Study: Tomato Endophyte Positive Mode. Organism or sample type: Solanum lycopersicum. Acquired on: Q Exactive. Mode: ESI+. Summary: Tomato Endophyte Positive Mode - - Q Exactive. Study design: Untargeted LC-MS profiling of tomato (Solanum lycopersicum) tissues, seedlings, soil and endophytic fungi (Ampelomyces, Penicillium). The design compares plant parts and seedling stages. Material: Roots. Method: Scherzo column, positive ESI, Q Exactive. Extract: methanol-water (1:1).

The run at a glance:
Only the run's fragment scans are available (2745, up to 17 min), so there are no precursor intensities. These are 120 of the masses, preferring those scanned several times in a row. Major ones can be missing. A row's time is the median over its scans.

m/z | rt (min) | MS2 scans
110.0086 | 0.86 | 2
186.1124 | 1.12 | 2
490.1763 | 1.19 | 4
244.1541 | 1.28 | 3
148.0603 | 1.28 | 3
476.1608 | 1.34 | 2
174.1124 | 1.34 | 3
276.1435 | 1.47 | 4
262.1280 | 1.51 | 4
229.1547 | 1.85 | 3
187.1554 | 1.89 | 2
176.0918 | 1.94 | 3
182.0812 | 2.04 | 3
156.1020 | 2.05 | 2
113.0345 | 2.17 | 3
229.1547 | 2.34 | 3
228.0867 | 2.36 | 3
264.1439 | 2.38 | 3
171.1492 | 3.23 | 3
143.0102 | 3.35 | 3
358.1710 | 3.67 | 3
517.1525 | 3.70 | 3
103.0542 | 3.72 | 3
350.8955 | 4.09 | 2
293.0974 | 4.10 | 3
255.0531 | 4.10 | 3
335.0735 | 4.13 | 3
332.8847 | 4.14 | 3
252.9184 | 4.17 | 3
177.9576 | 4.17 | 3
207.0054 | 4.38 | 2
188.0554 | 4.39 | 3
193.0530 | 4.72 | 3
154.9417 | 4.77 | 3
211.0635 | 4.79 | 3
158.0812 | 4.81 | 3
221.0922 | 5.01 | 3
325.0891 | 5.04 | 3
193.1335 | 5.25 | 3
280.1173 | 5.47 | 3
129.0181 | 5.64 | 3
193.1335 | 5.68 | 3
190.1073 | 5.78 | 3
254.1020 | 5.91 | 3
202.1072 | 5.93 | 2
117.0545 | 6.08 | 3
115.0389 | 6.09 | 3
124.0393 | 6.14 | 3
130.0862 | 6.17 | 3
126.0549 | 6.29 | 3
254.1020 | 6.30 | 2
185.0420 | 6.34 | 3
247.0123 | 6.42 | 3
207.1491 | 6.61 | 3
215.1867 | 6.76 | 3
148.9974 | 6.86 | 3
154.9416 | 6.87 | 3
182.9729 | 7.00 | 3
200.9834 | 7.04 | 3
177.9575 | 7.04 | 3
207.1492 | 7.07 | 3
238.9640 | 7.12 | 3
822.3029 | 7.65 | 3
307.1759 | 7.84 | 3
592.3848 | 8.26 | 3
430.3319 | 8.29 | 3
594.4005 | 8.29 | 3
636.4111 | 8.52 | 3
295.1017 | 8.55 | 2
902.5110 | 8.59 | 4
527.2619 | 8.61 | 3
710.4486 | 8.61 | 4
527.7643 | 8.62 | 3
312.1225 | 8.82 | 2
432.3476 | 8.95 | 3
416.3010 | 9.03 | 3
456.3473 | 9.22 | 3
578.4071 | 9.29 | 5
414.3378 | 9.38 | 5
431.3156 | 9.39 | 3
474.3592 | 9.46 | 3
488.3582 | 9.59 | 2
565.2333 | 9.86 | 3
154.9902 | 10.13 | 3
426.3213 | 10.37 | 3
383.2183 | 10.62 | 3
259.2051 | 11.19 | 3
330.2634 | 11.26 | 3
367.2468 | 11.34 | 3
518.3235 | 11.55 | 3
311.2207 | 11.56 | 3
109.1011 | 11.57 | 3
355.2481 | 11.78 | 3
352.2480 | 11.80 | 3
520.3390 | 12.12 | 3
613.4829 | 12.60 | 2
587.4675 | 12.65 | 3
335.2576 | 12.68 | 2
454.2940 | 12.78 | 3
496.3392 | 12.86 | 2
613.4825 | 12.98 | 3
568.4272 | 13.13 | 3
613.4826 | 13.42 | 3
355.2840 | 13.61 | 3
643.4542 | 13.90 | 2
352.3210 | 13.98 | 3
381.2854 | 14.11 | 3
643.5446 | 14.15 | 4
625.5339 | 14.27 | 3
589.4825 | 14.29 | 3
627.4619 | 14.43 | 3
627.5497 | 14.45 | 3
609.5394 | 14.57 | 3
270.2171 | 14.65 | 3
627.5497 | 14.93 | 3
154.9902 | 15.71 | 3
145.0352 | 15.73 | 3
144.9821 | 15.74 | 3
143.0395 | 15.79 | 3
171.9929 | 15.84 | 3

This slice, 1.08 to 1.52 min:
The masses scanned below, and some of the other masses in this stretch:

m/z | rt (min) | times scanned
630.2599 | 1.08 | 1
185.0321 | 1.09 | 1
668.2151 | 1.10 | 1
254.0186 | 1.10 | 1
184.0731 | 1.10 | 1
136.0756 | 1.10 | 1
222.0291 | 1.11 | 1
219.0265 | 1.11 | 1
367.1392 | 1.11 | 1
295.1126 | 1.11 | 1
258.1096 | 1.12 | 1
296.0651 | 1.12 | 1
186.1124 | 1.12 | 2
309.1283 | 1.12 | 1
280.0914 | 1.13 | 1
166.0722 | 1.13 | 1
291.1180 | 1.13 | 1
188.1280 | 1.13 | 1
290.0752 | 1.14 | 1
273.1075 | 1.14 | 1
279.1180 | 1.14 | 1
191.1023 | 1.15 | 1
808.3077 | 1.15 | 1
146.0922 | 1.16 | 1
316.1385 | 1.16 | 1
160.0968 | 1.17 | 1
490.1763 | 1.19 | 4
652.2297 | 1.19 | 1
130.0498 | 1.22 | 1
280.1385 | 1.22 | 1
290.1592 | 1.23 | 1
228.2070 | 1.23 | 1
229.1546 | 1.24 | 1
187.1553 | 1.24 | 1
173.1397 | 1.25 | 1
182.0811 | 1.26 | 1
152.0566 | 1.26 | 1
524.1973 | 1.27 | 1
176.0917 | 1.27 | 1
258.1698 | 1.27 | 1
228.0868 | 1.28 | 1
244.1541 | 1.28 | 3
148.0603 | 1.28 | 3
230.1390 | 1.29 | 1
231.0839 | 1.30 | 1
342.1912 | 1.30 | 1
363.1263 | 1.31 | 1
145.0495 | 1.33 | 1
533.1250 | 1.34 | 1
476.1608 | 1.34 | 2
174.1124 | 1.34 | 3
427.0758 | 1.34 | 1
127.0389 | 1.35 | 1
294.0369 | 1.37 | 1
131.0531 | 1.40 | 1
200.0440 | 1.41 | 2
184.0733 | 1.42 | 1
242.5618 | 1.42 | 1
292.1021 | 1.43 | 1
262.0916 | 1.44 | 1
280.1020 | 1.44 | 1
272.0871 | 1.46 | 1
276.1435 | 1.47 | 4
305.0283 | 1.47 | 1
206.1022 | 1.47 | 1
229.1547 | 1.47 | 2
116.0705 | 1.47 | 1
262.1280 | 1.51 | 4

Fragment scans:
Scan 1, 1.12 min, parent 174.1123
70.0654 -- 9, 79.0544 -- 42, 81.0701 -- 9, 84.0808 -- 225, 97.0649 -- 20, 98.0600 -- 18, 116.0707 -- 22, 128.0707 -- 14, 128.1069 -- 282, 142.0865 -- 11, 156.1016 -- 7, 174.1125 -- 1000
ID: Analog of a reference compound (O=C(O)C1CCCN1CC(O)C(O)CO); mass difference -46.0055, -CH2O2. Likely C8H15NO3, observed as [M+H]+. The link is tentative.
Assigned peaks: 70.0654 C4H8N+ (loss of C4H8O3); 84.0808 C5H10N+ (loss of C3H6O3); 116.0707 C5H10NO2+ (loss of C3H6O); 128.0707 C6H10NO2+ (loss of C2H6O); 128.1069 C7H14NO+ (loss of CH2O2); 142.0865 C7H12NO2+ (loss of CH4O); 156.1016 C8H14NO2+ (loss of H2O); 174.1125 C8H16NO3+ (precursor)

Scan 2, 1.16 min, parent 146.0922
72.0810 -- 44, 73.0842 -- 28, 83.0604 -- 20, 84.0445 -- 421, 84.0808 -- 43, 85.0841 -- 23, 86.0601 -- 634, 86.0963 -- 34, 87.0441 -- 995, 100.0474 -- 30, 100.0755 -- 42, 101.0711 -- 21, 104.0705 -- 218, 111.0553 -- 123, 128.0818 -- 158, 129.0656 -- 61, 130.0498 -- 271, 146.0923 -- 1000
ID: Formula C5H11N3O2, ion [M+H]+. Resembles 4-guanidinobutanoic acid (N=C(N)NCCCC(=O)O) but not peak for peak; possibly an isomer.
Assigned peaks: 83.0604 C4H7N2+ (loss of CH5NO2); 86.0601 C4H8NO+ (loss of CH4N2O); 87.0441 C4H7O2+ (loss of CH5N3); 104.0705 C4H10NO2+ (loss of CH2N2); 111.0553 C5H7N2O+ (loss of H2O + NH3); 128.0818 C5H10N3O+ (loss of H2O); 129.0656 C5H9N2O2+ (loss of NH3); 146.0923 C5H12N3O2+ (precursor)

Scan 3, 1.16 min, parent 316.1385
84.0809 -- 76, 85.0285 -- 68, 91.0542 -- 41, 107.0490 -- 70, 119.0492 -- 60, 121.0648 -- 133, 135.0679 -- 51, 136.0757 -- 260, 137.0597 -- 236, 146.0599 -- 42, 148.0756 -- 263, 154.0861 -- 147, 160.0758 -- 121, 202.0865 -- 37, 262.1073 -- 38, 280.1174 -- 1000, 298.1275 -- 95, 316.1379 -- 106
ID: C14H22NO7+; most likely C14H21NO7 as [M+H]+. No structure assigned. (p = 0.99).
Assigned peaks: 84.0809 C5H10N+; 85.0285 C4H5O2+; 91.0542 C7H7+; 107.0490 C7H7O+; 119.0492 C8H7O+ (loss of C6H15NO6); 121.0648 C8H9O+ (loss of C6H13NO6); 136.0757 C8H10NO+ (loss of C6H12O6); 137.0597 C8H9O2+ (loss of C6H13NO5); 146.0599 C9H8NO+; 148.0756 C9H10NO+ (loss of C5H12O6); 154.0861 C8H12NO2+ (loss of C6H10O5); 160.0758 C10H10NO+; 280.1174 C14H18NO5+ (loss of 2 H2O); 298.1275 C14H20NO6+ (loss of H2O); 316.1379 C14H22NO7+ (precursor)
Ranked candidates for C14H21NO7 [M+H]+: Oc1ccc(C(O)CNCC2(O)OCC(O)C(O)C2O)cc1 (in silico), p=0.06; OCC1OC(O)(CNCC(O)c2ccc(O)cc2)C(O)C1O (in silico), p=0.05; none of these, p=0.89

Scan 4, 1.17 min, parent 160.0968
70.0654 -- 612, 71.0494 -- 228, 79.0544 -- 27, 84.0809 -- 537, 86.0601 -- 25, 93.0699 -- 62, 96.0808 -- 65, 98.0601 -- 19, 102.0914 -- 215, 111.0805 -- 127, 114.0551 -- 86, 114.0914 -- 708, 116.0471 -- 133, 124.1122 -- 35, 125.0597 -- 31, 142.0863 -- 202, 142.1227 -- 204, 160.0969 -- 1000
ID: Ion formula C7H14NO3+; adduct and structure open. (p = 0.99).
Assigned peaks: 70.0654 C4H8N+ (loss of C3H6O3); 71.0494 C4H7O+ (loss of C3H7NO2); 84.0809 C5H10N+ (loss of C2H4O3); 96.0808 C6H10N+ (loss of CH2O2 + H2O); 102.0914 C5H12NO+ (loss of C2H2O2); 114.0551 C5H8NO2+ (loss of C2H6O); 114.0914 C6H12NO+ (loss of CH2O2); 125.0597 C7H9O2+ (loss of H2O + NH3); 142.0863 C7H12NO2+ (loss of H2O); 160.0969 C7H14NO3+ (precursor)

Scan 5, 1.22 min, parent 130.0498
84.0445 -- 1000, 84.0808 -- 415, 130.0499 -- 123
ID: Ion formula C5H8NO3+; adduct and structure open. Possibly formed in the source. (p = 1.00).
Assigned peaks: 84.0445 C4H6NO+ (loss of CH2O2); 130.0499 C5H8NO3+ (precursor)

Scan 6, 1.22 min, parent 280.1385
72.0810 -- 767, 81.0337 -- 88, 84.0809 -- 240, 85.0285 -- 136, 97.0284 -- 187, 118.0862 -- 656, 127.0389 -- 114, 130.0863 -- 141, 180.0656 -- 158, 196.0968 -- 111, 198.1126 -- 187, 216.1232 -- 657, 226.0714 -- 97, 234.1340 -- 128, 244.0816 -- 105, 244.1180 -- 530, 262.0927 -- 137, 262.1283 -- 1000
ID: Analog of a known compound (CC(C)(C)C(N)C(=O)OCC(=O)C(O)C(O)C(O)CO); mass difference -14.0157, -CH2. Ion C11H22NO7+, neutral C11H21NO7. Treat the relationship as a lead only.
Assigned peaks: 72.0810 C4H10N+; 84.0809 C5H10N+ (loss of C6H12O7); 85.0285 C4H5O2+ (loss of C7H17NO5); 97.0284 C5H5O2+; 118.0862 C5H12NO2+ (loss of C6H10O5); 130.0863 C6H12NO2+ (loss of C5H10O5); 196.0968 C10H14NO3+; 198.1126 C10H16NO3+; 216.1232 C10H18NO4+ (loss of CH2O2 + H2O); 234.1340 C10H20NO5+ (loss of CH2O2); 244.1180 C11H18NO5+ (loss of 2 H2O); 262.1283 C11H20NO6+ (loss of H2O)

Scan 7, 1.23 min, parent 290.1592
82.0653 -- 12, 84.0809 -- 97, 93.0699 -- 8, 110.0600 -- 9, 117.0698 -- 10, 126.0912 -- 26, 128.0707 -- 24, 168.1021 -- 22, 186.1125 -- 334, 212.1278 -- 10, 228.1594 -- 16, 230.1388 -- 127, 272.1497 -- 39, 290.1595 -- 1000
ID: Ion formula C13H24NO6+; adduct and structure open. (p = 0.95).
Assigned peaks: 84.0809 C5H10N+; 126.0912 C7H12NO+ (loss of C6H12O5); 128.0707 C6H10NO2+ (loss of C7H14O4); 168.1021 C9H14NO2+ (loss of C4H10O4); 186.1125 C9H16NO3+ (loss of C4H8O3); 228.1594 C12H22NO3+ (loss of CH2O3); 230.1388 C11H20NO4+ (loss of C2H4O2); 272.1497 C13H22NO5+ (loss of H2O); 290.1595 C13H24NO6+ (precursor)

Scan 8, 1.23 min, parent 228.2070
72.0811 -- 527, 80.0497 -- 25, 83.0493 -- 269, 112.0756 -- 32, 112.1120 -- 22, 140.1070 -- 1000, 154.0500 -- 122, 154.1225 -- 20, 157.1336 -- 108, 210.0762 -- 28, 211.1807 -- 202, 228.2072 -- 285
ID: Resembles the [M+H]+ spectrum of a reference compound (CCCC(=O)NCCCCNCCCN, m/z 216.2070); the precursor differs by +C. Likely C12H25N3O, observed as [M+H]+. Treat the relationship as a lead only.
Assigned peaks: 72.0811 C4H10N+ (loss of C8H16N2O); 83.0493 C5H7O+ (loss of C7H19N3); 112.0756 C6H10NO+ (loss of C6H16N2); 112.1120 C7H14N+ (loss of C5H12N2O); 140.1070 C8H14NO+ (loss of C4H12N2); 154.1225 C9H16NO+ (loss of C3H10N2); 157.1336 C8H17N2O+ (loss of C4H9N); 211.1807 C12H23N2O+ (loss of NH3); 228.2072 C12H26N3O+ (precursor)

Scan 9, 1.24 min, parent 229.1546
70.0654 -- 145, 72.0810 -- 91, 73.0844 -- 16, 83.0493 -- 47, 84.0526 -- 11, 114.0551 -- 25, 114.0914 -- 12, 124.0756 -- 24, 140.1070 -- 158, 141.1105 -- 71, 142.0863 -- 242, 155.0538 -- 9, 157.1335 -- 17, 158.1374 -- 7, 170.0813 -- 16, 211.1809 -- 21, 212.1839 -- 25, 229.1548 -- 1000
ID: Ion formula C11H21N2O3+; adduct and structure open. (p = 0.98).
Assigned peaks: 70.0654 C4H8N+ (loss of C7H13NO3); 72.0810 C4H10N+ (loss of C7H11NO3); 83.0493 C5H7O+ (loss of C6H14N2O2); 114.0551 C5H8NO2+ (loss of C6H13NO); 114.0914 C6H12NO+ (loss of C5H9NO2); 124.0756 C7H10NO+ (loss of C4H11NO2); 140.1070 C8H14NO+ (loss of C3H7NO2); 142.0863 C7H12NO2+ (loss of C4H9NO); 157.1335 C8H17N2O+ (loss of C3H4O2); 170.0813 C8H12NO3+ (loss of C3H9N); 229.1548 C11H21N2O3+ (precursor)

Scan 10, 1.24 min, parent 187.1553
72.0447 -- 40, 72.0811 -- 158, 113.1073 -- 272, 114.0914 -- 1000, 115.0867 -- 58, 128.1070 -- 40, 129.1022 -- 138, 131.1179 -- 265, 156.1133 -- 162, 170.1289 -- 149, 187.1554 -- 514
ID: C8H19N4O+; most likely C8H18N4O as [M+H]+. No structure assigned. (p = 0.96). Class: Carboxylic acids and derivatives.
Assigned peaks: 72.0447 C3H6NO+ (loss of C5H13N3); 72.0811 C4H10N+ (loss of C4H9N3O); 113.1073 C6H13N2+ (loss of C2H6N2O); 114.0914 C6H12NO+ (loss of C2H7N3); 115.0867 C5H11N2O+ (loss of C3H8N2); 128.1070 C7H14NO+ (loss of CH5N3); 129.1022 C6H13N2O+ (loss of C2H6N2); 131.1179 C6H15N2O+ (loss of C2H4N2); 156.1133 C7H14N3O+ (loss of CH5N); 170.1289 C8H16N3O+ (loss of NH3); 187.1554 C8H19N4O+ (precursor)
Ranked candidates for C8H18N4O [M+H]+: CN=C(N)NCCCCNC(C)=O (in silico), p=0.13; none of these, p=0.87

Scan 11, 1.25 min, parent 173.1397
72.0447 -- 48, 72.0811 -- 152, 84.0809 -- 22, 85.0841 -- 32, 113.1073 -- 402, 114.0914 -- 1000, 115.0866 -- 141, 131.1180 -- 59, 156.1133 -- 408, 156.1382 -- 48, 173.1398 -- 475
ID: Tentative: Acetylagmatine (C7H16N4O, [M+H]+), CC(=O)NCCCCN=C(N)N, or a close isomer.
Assigned peaks: 113.1073 C6H13N2+ (loss of CH4N2O); 114.0914 C6H12NO+ (loss of CH5N3); 115.0866 C5H11N2O+ (loss of C2H6N2); 131.1180 C6H15N2O+ (loss of CH2N2); 156.1133 C7H14N3O+ (loss of NH3); 173.1398 C7H17N4O+ (precursor)

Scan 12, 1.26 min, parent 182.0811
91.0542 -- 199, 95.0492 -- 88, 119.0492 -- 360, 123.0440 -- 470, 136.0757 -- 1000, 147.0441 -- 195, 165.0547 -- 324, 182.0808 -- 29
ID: Ion formula C9H12NO3+; adduct and structure open. (p = 1.00).
Assigned peaks: 91.0542 C7H7+ (loss of C2H5NO3); 95.0492 C6H7O+ (loss of C3H5NO2); 119.0492 C8H7O+ (loss of CH5NO2); 123.0440 C7H7O2+ (loss of C2H5NO); 136.0757 C8H10NO+ (loss of CH2O2); 147.0441 C9H7O2+ (loss of H2O + NH3); 165.0547 C9H9O3+ (loss of NH3); 182.0808 C9H12NO3+ (precursor)

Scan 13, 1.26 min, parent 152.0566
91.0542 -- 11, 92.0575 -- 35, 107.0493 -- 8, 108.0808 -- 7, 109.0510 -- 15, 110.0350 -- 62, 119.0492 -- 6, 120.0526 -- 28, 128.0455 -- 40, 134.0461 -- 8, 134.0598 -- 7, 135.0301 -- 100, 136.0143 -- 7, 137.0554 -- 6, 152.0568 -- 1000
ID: Ion formula C5H6N5O+; adduct and structure open. (p = 1.00).
Assigned peaks: 109.0510 C4H5N4+ (loss of HNCO); 110.0350 C4H4N3O+ (loss of CH2N2); 134.0461 C5H4N5+ (loss of H2O); 135.0301 C5H3N4O+ (loss of NH3); 152.0568 C5H6N5O+ (precursor)

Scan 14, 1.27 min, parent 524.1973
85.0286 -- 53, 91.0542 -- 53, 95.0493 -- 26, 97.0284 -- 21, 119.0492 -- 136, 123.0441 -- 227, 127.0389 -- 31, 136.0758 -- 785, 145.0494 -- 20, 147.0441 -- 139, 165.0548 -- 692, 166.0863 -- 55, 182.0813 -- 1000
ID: Formula only (level 4): ion C21H34NO14+; adduct uncertain.
Assigned peaks: 85.0286 C4H5O2+; 91.0542 C7H7+; 119.0492 C8H7O+; 123.0441 C7H7O2+; 147.0441 C9H7O2+; 165.0548 C9H9O3+; 166.0863 C9H12NO2+; 182.0813 C9H12NO3+

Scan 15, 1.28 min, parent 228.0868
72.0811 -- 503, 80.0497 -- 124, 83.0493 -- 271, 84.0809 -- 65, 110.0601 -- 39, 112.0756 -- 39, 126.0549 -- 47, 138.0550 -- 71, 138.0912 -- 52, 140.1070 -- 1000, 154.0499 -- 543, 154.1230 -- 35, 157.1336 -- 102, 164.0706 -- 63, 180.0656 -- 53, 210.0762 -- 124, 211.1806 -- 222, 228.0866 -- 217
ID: Ion formula C10H14NO5+; adduct and structure open. (p = 0.99).
Assigned peaks: 72.0811 C4H10N+ (loss of C6H4O5); 80.0497 C5H6N+ (loss of C5H8O5); 83.0493 C5H7O+ (loss of C5H7NO4); 84.0809 C5H10N+ (loss of C5H4O5); 126.0549 C6H8NO2+ (loss of C4H6O3); 138.0550 C7H8NO2+ (loss of C3H6O3); 138.0912 C8H12NO+ (loss of C2H2O4); 140.1070 C8H14NO+ (loss of C2O4); 154.0499 C7H8NO3+ (loss of C3H6O2); 164.0706 C9H10NO2+ (loss of CH2O2 + H2O); 180.0656 C9H10NO3+ (loss of CH4O2); 210.0762 C10H12NO4+ (loss of H2O); 228.0866 C10H14NO5+ (precursor)

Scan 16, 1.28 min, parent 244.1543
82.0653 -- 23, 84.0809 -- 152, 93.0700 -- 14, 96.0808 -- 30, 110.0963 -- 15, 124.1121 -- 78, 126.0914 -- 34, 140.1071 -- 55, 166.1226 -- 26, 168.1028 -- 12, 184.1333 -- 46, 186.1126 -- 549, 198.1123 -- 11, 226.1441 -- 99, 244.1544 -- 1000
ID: Ion formula C12H22NO4+; adduct and structure open. (p = 1.00).
Assigned peaks: 82.0653 C5H8N+ (loss of C7H14O4); 84.0809 C5H10N+ (loss of C7H12O4); 96.0808 C6H10N+ (loss of C6H12O4); 124.1121 C8H14N+ (loss of C4H8O4); 126.0914 C7H12NO+ (loss of C5H10O3); 140.1071 C8H14NO+ (loss of C4H8O3); 166.1226 C10H16NO+ (loss of C2H6O3); 184.1333 C10H18NO2+ (loss of C2H4O2); 186.1126 C9H16NO3+ (loss of C3H6O); 226.1441 C12H20NO3+ (loss of H2O); 244.1544 C12H22NO4+ (precursor)

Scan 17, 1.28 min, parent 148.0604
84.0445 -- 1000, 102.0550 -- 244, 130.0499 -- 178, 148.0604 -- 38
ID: C5H9NO4, seen as [M+H]+; assigned to glutamic acid, NC(CCC(=O)O)C(=O)O. (p = 0.94).
Assigned peaks: 84.0445 C4H6NO+ (loss of CH2O2 + H2O); 102.0550 C4H8NO2+ (loss of CH2O2); 130.0499 C5H8NO3+ (loss of H2O); 148.0604 C5H10NO4+ (precursor)
Ranked candidates for C5H9NO4 [M+H]+: glutamic acid, NC(CCC(=O)O)C(=O)O, p=0.94; none of these, p=0.06

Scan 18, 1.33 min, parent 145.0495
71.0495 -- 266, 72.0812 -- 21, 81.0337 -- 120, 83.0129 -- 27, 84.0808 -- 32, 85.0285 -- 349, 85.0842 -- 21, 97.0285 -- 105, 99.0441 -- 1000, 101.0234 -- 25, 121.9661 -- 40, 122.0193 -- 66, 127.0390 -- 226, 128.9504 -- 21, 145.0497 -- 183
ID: Ion formula C6H9O4+; adduct and structure open. (p = 1.00).
Assigned peaks: 71.0495 C4H7O+ (loss of C2H2O3); 81.0337 C5H5O+ (loss of CH2O2 + H2O); 85.0285 C4H5O2+ (loss of C2H4O2); 97.0285 C5H5O2+ (loss of CH4O2); 99.0441 C5H7O2+ (loss of CH2O2); 127.0390 C6H7O3+ (loss of H2O); 145.0497 C6H9O4+ (precursor)

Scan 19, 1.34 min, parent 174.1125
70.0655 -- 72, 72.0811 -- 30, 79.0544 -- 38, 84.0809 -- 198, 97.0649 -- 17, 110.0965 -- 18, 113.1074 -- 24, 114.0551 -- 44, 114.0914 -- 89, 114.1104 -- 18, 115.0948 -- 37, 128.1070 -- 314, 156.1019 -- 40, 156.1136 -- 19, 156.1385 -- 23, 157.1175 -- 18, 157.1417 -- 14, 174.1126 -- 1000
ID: C8H16NO3+; most likely C8H15NO3 as [M+H]+. No structure assigned. (p = 0.75).
Assigned peaks: 70.0655 C4H8N+ (loss of C4H8O3); 72.0811 C4H10N+ (loss of C4H6O3); 79.0544 C6H7+; 84.0809 C5H10N+ (loss of C3H6O3); 97.0649 C6H9O+ (loss of C2H7NO2); 110.0965 C7H12N+ (loss of CH2O2 + H2O); 114.0551 C5H8NO2+ (loss of C3H8O); 114.0914 C6H12NO+ (loss of C2H4O2); 128.1070 C7H14NO+ (loss of CH2O2); 156.1019 C8H14NO2+ (loss of H2O); 174.1126 C8H16NO3+ (precursor)

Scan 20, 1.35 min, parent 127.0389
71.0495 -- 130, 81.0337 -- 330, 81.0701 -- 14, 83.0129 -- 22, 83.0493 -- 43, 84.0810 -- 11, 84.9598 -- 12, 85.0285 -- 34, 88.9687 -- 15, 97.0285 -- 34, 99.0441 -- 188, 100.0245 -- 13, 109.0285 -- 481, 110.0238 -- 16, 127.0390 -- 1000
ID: Ion formula C6H7O3+; adduct and structure open. (p = 1.00).
Assigned peaks: 71.0495 C4H7O+ (loss of C2O2); 81.0337 C5H5O+ (loss of CH2O2); 83.0129 C4H3O2+ (loss of C2H4O); 83.0493 C5H7O+ (loss of CO2); 85.0285 C4H5O2+ (loss of C2H2O); 97.0285 C5H5O2+ (loss of CH2O); 99.0441 C5H7O2+ (loss of CO); 109.0285 C6H5O2+ (loss of H2O); 127.0390 C6H7O3+ (precursor)

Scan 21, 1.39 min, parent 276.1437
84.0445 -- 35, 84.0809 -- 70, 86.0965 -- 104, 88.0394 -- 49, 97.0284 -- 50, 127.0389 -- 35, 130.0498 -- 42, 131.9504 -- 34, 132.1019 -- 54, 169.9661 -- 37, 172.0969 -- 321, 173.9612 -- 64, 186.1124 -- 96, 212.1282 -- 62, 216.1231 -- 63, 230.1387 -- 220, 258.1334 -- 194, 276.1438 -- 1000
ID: Ion formula C12H22NO6+; adduct and structure open. (p = 0.99). Class: Carboxylic acids and derivatives.
Assigned peaks: 84.0445 C4H6NO+ (loss of C8H16O5); 84.0809 C5H10N+ (loss of C7H12O6); 86.0965 C5H12N+ (loss of C7H10O6); 88.0394 C3H6NO2+ (loss of C9H16O4); 97.0284 C5H5O2+ (loss of C7H17NO4); 127.0389 C6H7O3+ (loss of C6H15NO3); 130.0498 C5H8NO3+ (loss of C7H14O3); 132.1019 C6H14NO2+ (loss of C6H8O4); 172.0969 C8H14NO3+ (loss of C4H8O3); 186.1124 C9H16NO3+ (loss of C3H6O3); 212.1282 C11H18NO3+ (loss of CH2O2 + H2O); 216.1231 C10H18NO4+ (loss of C2H4O2); 230.1387 C11H20NO4+ (loss of CH2O2); 258.1334 C12H20NO5+ (loss of H2O); 276.1438 C12H22NO6+ (precursor)

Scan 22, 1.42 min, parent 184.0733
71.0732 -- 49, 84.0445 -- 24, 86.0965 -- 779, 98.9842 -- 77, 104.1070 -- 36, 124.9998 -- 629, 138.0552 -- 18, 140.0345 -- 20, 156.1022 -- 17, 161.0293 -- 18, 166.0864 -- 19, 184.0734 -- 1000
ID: [M]+ of Phosphocholine (C5H15NO4P); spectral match. C[N+](C)(C)CCOP(=O)(O)O.
Assigned peaks: 86.0965 C5H12N+ (loss of H3PO4); 98.9842 H4O4P+ (loss of C5H11N); 104.1070 C5H14NO+ choline; 124.9998 C2H6O4P+ (loss of C3H9N); 184.0734 C5H15NO4P+ (precursor)

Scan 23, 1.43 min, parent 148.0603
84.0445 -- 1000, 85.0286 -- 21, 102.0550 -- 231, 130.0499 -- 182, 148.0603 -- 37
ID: C5H9NO4, seen as [M+H]+; assigned to glutamic acid, NC(CCC(=O)O)C(=O)O. (p = 0.94). Class: Carboxylic acids and derivatives.
Assigned peaks: 84.0445 C4H6NO+ (loss of CH2O2 + H2O); 102.0550 C4H8NO2+ (loss of CH2O2); 130.0499 C5H8NO3+ (loss of H2O); 148.0603 C5H10NO4+ (precursor)
Ranked candidates for C5H9NO4 [M+H]+: glutamic acid, NC(CCC(=O)O)C(=O)O, p=0.94; none of these, p=0.06

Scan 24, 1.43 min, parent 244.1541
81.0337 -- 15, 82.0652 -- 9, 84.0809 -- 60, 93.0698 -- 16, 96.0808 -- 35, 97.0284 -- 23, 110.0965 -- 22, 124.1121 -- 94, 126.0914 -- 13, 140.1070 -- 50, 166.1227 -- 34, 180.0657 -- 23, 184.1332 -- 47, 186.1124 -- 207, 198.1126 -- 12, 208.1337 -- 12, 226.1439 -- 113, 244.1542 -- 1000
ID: Ion formula C12H22NO4+; adduct and structure open. (p = 1.00).
Assigned peaks: 81.0337 C5H5O+ (loss of C7H17NO3); 82.0652 C5H8N+ (loss of C7H14O4); 84.0809 C5H10N+ (loss of C7H12O4); 93.0698 C7H9+ (loss of C5H13NO4); 96.0808 C6H10N+ (loss of C6H12O4); 97.0284 C5H5O2+ (loss of C7H17NO2); 110.0965 C7H12N+ (loss of C5H10O4); 124.1121 C8H14N+ (loss of C4H8O4); 126.0914 C7H12NO+ (loss of C5H10O3); 140.1070 C8H14NO+ (loss of C4H8O3); 166.1227 C10H16NO+ (loss of C2H6O3); 184.1332 C10H18NO2+ (loss of C2H4O2); 186.1124 C9H16NO3+ (loss of C3H6O); 198.1126 C10H16NO3+ (loss of C2H6O); 208.1337 C12H18NO2+ (loss of 2 H2O); 226.1439 C12H20NO3+ (loss of H2O); 244.1542 C12H22NO4+ (precursor)

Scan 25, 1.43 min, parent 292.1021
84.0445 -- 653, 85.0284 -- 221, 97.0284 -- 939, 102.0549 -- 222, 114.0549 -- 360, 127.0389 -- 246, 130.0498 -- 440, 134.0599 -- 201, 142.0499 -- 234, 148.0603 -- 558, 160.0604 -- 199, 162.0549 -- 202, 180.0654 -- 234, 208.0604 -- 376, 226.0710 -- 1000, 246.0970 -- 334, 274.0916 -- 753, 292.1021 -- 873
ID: Ion formula C11H18NO8+; adduct and structure open. (p = 1.00). Class: Carboxylic acids and derivatives.
Assigned peaks: 84.0445 C4H6NO+; 85.0284 C4H5O2+; 97.0284 C5H5O2+ (loss of C6H13NO6); 102.0549 C4H8NO2+ (loss of C7H10O6); 114.0549 C5H8NO2+ (loss of C6H10O6); 127.0389 C6H7O3+ (loss of C5H11NO5); 130.0498 C5H8NO3+ (loss of C6H10O5); 134.0599 C8H8NO+; 142.0499 C6H8NO3+ (loss of C5H10O5); 148.0603 C5H10NO4+ (loss of C6H8O4); 160.0604 C6H10NO4+ (loss of C5H8O4); 162.0549 C9H8NO2+; 180.0654 C9H10NO3+; 208.0604 C10H10NO4+; 226.0710 C10H12NO5+; 246.0970 C10H16NO6+ (loss of CH2O2); 274.0916 C11H16NO7+ (loss of H2O); 292.1021 C11H18NO8+ (precursor)

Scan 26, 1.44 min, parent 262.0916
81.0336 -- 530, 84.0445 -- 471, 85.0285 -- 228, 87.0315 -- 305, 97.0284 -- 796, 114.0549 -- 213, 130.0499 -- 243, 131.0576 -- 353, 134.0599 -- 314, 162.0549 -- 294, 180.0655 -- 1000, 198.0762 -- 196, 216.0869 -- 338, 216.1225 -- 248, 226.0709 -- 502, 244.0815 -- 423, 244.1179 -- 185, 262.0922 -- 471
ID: Ion formula C10H16NO7+; adduct and structure open. (p = 0.94).
Assigned peaks: 81.0336 C5H5O+ (loss of C5H11NO6); 84.0445 C4H6NO+ (loss of C6H10O6); 85.0285 C4H5O2+ (loss of C6H11NO5); 97.0284 C5H5O2+ (loss of C5H11NO5); 114.0549 C5H8NO2+ (loss of C5H8O5); 130.0499 C5H8NO3+ (loss of C5H8O4); 134.0599 C8H8NO+; 162.0549 C9H8NO2+; 180.0655 C9H10NO3+; 198.0762 C9H12NO4+ (loss of CH2O2 + H2O); 216.0869 C9H14NO5+ (loss of CH2O2); 226.0709 C10H12NO5+ (loss of 2 H2O); 244.0815 C10H14NO6+ (loss of H2O); 262.0922 C10H16NO7+ (precursor)

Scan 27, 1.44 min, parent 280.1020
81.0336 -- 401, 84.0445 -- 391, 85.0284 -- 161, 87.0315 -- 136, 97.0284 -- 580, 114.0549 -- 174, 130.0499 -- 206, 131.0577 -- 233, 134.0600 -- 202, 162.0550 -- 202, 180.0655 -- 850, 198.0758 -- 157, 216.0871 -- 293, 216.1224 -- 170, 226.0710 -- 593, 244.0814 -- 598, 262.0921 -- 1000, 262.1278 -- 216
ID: C10H18NO8+; most likely C10H17NO8 as [M+H]+. No structure assigned. (p = 0.98).
Assigned peaks: 81.0336 C5H5O+ (loss of C5H13NO7); 84.0445 C4H6NO+ (loss of C6H12O7); 85.0284 C4H5O2+ (loss of C6H13NO6); 97.0284 C5H5O2+ (loss of C5H13NO6); 114.0549 C5H8NO2+ (loss of C5H10O6); 130.0499 C5H8NO3+ (loss of C5H10O5); 134.0600 C8H8NO+; 162.0550 C9H8NO2+; 180.0655 C9H10NO3+; 198.0758 C9H12NO4+; 216.0871 C9H14NO5+ (loss of CH2O2 + H2O); 226.0710 C10H12NO5+ (loss of 3 H2O); 244.0814 C10H14NO6+ (loss of 2 H2O); 262.0921 C10H16NO7+ (loss of H2O)
Ranked candidates for C10H17NO8 [M+H]+: O=C(O)CCC(NCC1(O)OCC(O)C1O)C(=O)O (in silico), p=0.07; O=C(O)CCC(NCC(=O)C(O)C(O)CO)C(=O)O (in silico), p=0.04; NC(CCC(=O)O)C(=O)OCC1OC(O)C(O)C1O, p=0.04; none of these, p=0.85

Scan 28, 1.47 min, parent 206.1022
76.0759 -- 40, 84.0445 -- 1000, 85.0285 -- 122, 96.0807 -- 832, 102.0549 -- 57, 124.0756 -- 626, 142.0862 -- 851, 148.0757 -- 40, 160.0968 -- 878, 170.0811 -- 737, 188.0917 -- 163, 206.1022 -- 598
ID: C8H16NO5+; most likely C8H15NO5 as [M+H]+. No structure assigned. (p = 0.99). Class: Carboxylic acids and derivatives.
Assigned peaks: 84.0445 C4H6NO+ (loss of C4H10O4); 85.0285 C4H5O2+ (loss of C4H11NO3); 96.0807 C6H10N+ (loss of C2H6O5); 102.0549 C4H8NO2+ (loss of C4H8O3); 124.0756 C7H10NO+; 142.0862 C7H12NO2+ (loss of CH2O2 + H2O); 160.0968 C7H14NO3+ (loss of CH2O2); 170.0811 C8H12NO3+ (loss of 2 H2O); 188.0917 C8H14NO4+ (loss of H2O); 206.1022 C8H16NO5+ (precursor)

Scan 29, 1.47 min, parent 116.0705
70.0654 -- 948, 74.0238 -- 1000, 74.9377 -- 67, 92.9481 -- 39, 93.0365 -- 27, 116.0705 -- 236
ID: Ion formula C5H10NO2+; adduct and structure open. (p = 1.00). Class: Carboxylic acids and derivatives.
Assigned peaks: 70.0654 C4H8N+ (loss of CH2O2); 74.0238 C2H4NO2+ (loss of C3H6); 116.0705 C5H10NO2+ (precursor)

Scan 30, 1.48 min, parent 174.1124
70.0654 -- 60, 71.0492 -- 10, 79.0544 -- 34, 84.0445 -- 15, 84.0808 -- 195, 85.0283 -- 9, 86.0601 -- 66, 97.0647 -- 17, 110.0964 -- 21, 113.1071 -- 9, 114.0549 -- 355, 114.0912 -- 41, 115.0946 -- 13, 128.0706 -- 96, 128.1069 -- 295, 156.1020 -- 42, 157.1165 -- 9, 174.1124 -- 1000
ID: C8H16NO3+; most likely C8H15NO3 as [M+H]+. No structure assigned. (p = 0.94).
Assigned peaks: 70.0654 C4H8N+ (loss of C4H8O3); 79.0544 C6H7+; 84.0445 C4H6NO+ (loss of C4H10O2); 84.0808 C5H10N+ (loss of C3H6O3); 86.0601 C4H8NO+ (loss of C4H8O2); 97.0647 C6H9O+ (loss of C2H7NO2); 110.0964 C7H12N+ (loss of CH2O2 + H2O); 114.0549 C5H8NO2+ (loss of C3H8O); 114.0912 C6H12NO+ (loss of C2H4O2); 128.0706 C6H10NO2+ (loss of C2H6O); 128.1069 C7H14NO+ (loss of CH2O2); 156.1020 C8H14NO2+ (loss of H2O); 174.1124 C8H16NO3+ (precursor)

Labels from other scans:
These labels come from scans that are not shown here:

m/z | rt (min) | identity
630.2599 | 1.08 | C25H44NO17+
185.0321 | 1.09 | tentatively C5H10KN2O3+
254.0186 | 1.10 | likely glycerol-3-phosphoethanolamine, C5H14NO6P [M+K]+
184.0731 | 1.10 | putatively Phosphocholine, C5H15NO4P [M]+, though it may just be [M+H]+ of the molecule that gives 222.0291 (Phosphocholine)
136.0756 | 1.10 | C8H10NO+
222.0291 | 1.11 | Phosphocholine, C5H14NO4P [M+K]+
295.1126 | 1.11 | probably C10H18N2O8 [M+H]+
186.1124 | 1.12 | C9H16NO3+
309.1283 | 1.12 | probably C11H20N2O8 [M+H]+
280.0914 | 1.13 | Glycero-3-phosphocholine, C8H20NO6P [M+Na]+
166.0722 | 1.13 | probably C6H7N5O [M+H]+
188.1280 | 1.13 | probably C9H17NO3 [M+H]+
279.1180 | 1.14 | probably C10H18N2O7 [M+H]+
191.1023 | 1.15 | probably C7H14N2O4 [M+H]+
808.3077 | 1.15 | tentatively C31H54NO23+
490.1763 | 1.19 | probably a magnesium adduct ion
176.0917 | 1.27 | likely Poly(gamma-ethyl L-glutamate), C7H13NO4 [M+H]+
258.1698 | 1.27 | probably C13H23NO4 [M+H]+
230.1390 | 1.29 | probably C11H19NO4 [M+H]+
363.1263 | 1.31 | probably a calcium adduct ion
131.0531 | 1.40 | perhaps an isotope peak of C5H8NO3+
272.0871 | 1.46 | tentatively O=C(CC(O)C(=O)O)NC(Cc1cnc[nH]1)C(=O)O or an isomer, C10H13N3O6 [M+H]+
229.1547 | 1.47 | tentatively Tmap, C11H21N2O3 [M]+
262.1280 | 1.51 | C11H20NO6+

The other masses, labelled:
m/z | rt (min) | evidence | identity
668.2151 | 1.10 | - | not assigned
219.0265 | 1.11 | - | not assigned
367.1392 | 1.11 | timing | probably [2M+H]+ of the molecule that gives 222.0291 (Phosphocholine)
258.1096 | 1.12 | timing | probably [M+H]+ of the molecule that gives 280.0914 (Glycero-3-phosphocholine)
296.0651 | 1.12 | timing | probably [M+K]+ of the molecule that gives 280.0914 (Glycero-3-phosphocholine)
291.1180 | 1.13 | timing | probably [M+H-H2O]+ of the molecule that gives 309.1283 (C11H20N2O8)
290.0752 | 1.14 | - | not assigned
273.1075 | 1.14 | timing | probably [M+H-2H2O]+ of the molecule that gives 309.1283 (C11H20N2O8)
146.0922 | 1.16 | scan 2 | tentatively 4-guanidinobutanoic acid or an isomer, C5H11N3O2 [M+H]+
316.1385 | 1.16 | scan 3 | probably C14H21NO7 [M+H]+
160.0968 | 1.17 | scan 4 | C7H14NO3+
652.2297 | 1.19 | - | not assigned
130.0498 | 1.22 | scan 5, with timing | probably [M+H-H2O]+ of the molecule that gives 148.0603 (glutamic acid)
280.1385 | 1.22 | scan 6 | C11H22NO7+
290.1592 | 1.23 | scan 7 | C13H24NO6+
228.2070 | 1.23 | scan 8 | probably C12H25N3O [M+H]+
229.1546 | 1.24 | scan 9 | C11H21N2O3+
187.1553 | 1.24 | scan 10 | probably C8H18N4O [M+H]+
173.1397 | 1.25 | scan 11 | tentatively Acetylagmatine or an isomer, C7H16N4O [M+H]+
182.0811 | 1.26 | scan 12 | C9H12NO3+
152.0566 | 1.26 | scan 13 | C5H6N5O+
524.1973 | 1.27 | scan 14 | C21H34NO14+
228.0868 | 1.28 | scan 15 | C10H14NO5+
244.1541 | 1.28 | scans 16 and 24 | C12H22NO4+
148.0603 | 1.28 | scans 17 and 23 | glutamic acid, C5H9NO4 [M+H]+
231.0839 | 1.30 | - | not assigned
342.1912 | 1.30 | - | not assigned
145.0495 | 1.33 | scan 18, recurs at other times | C6H9O4+ (perhaps background, or a peak's tail)
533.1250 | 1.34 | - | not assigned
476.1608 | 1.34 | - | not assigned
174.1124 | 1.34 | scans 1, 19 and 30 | probably C8H15NO3 [M+H]+
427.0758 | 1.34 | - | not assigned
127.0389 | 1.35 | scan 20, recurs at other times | C6H7O3+ (perhaps background, or a peak's tail)
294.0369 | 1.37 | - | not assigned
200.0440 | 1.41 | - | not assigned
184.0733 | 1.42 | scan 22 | putatively Phosphocholine, C5H15NO4P [M]+
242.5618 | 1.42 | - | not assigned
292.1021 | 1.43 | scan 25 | C11H18NO8+
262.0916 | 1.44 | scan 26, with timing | probably [M+H-H2O]+ of the molecule that gives 280.1020 (C10H17NO8)
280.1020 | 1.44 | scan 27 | probably C10H17NO8 [M+H]+
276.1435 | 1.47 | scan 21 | C12H22NO6+
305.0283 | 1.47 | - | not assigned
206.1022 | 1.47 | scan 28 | probably C8H15NO5 [M+H]+
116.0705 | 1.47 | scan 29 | C5H10NO2+

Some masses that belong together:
- At 1.11 min, 2 masses probably come from one molecule, Phosphocholine (C5H14NO4P): 222.0291 [M+K]+ and 367.1392 [2M+H]+.
- At 1.12 min, 3 masses probably come from one molecule, C11H20N2O8: 309.1283 [M+H]+, 291.1180 [M+H-H2O]+ and 273.1075 [M+H-2H2O]+.
- At 1.13 min, 3 masses probably come from one molecule, Glycero-3-phosphocholine (C8H20NO6P): 280.0914 [M+Na]+, 258.1096 [M+H]+ and 296.0651 [M+K]+.
- At 1.28 min, 2 masses probably come from one molecule, glutamic acid (C5H9NO4): 148.0603 [M+H]+ and 130.0498 [M+H-H2O]+.
- At 1.44 min, 2 masses probably come from one molecule, C10H17NO8: 280.1020 [M+H]+ and 262.0916 [M+H-H2O]+.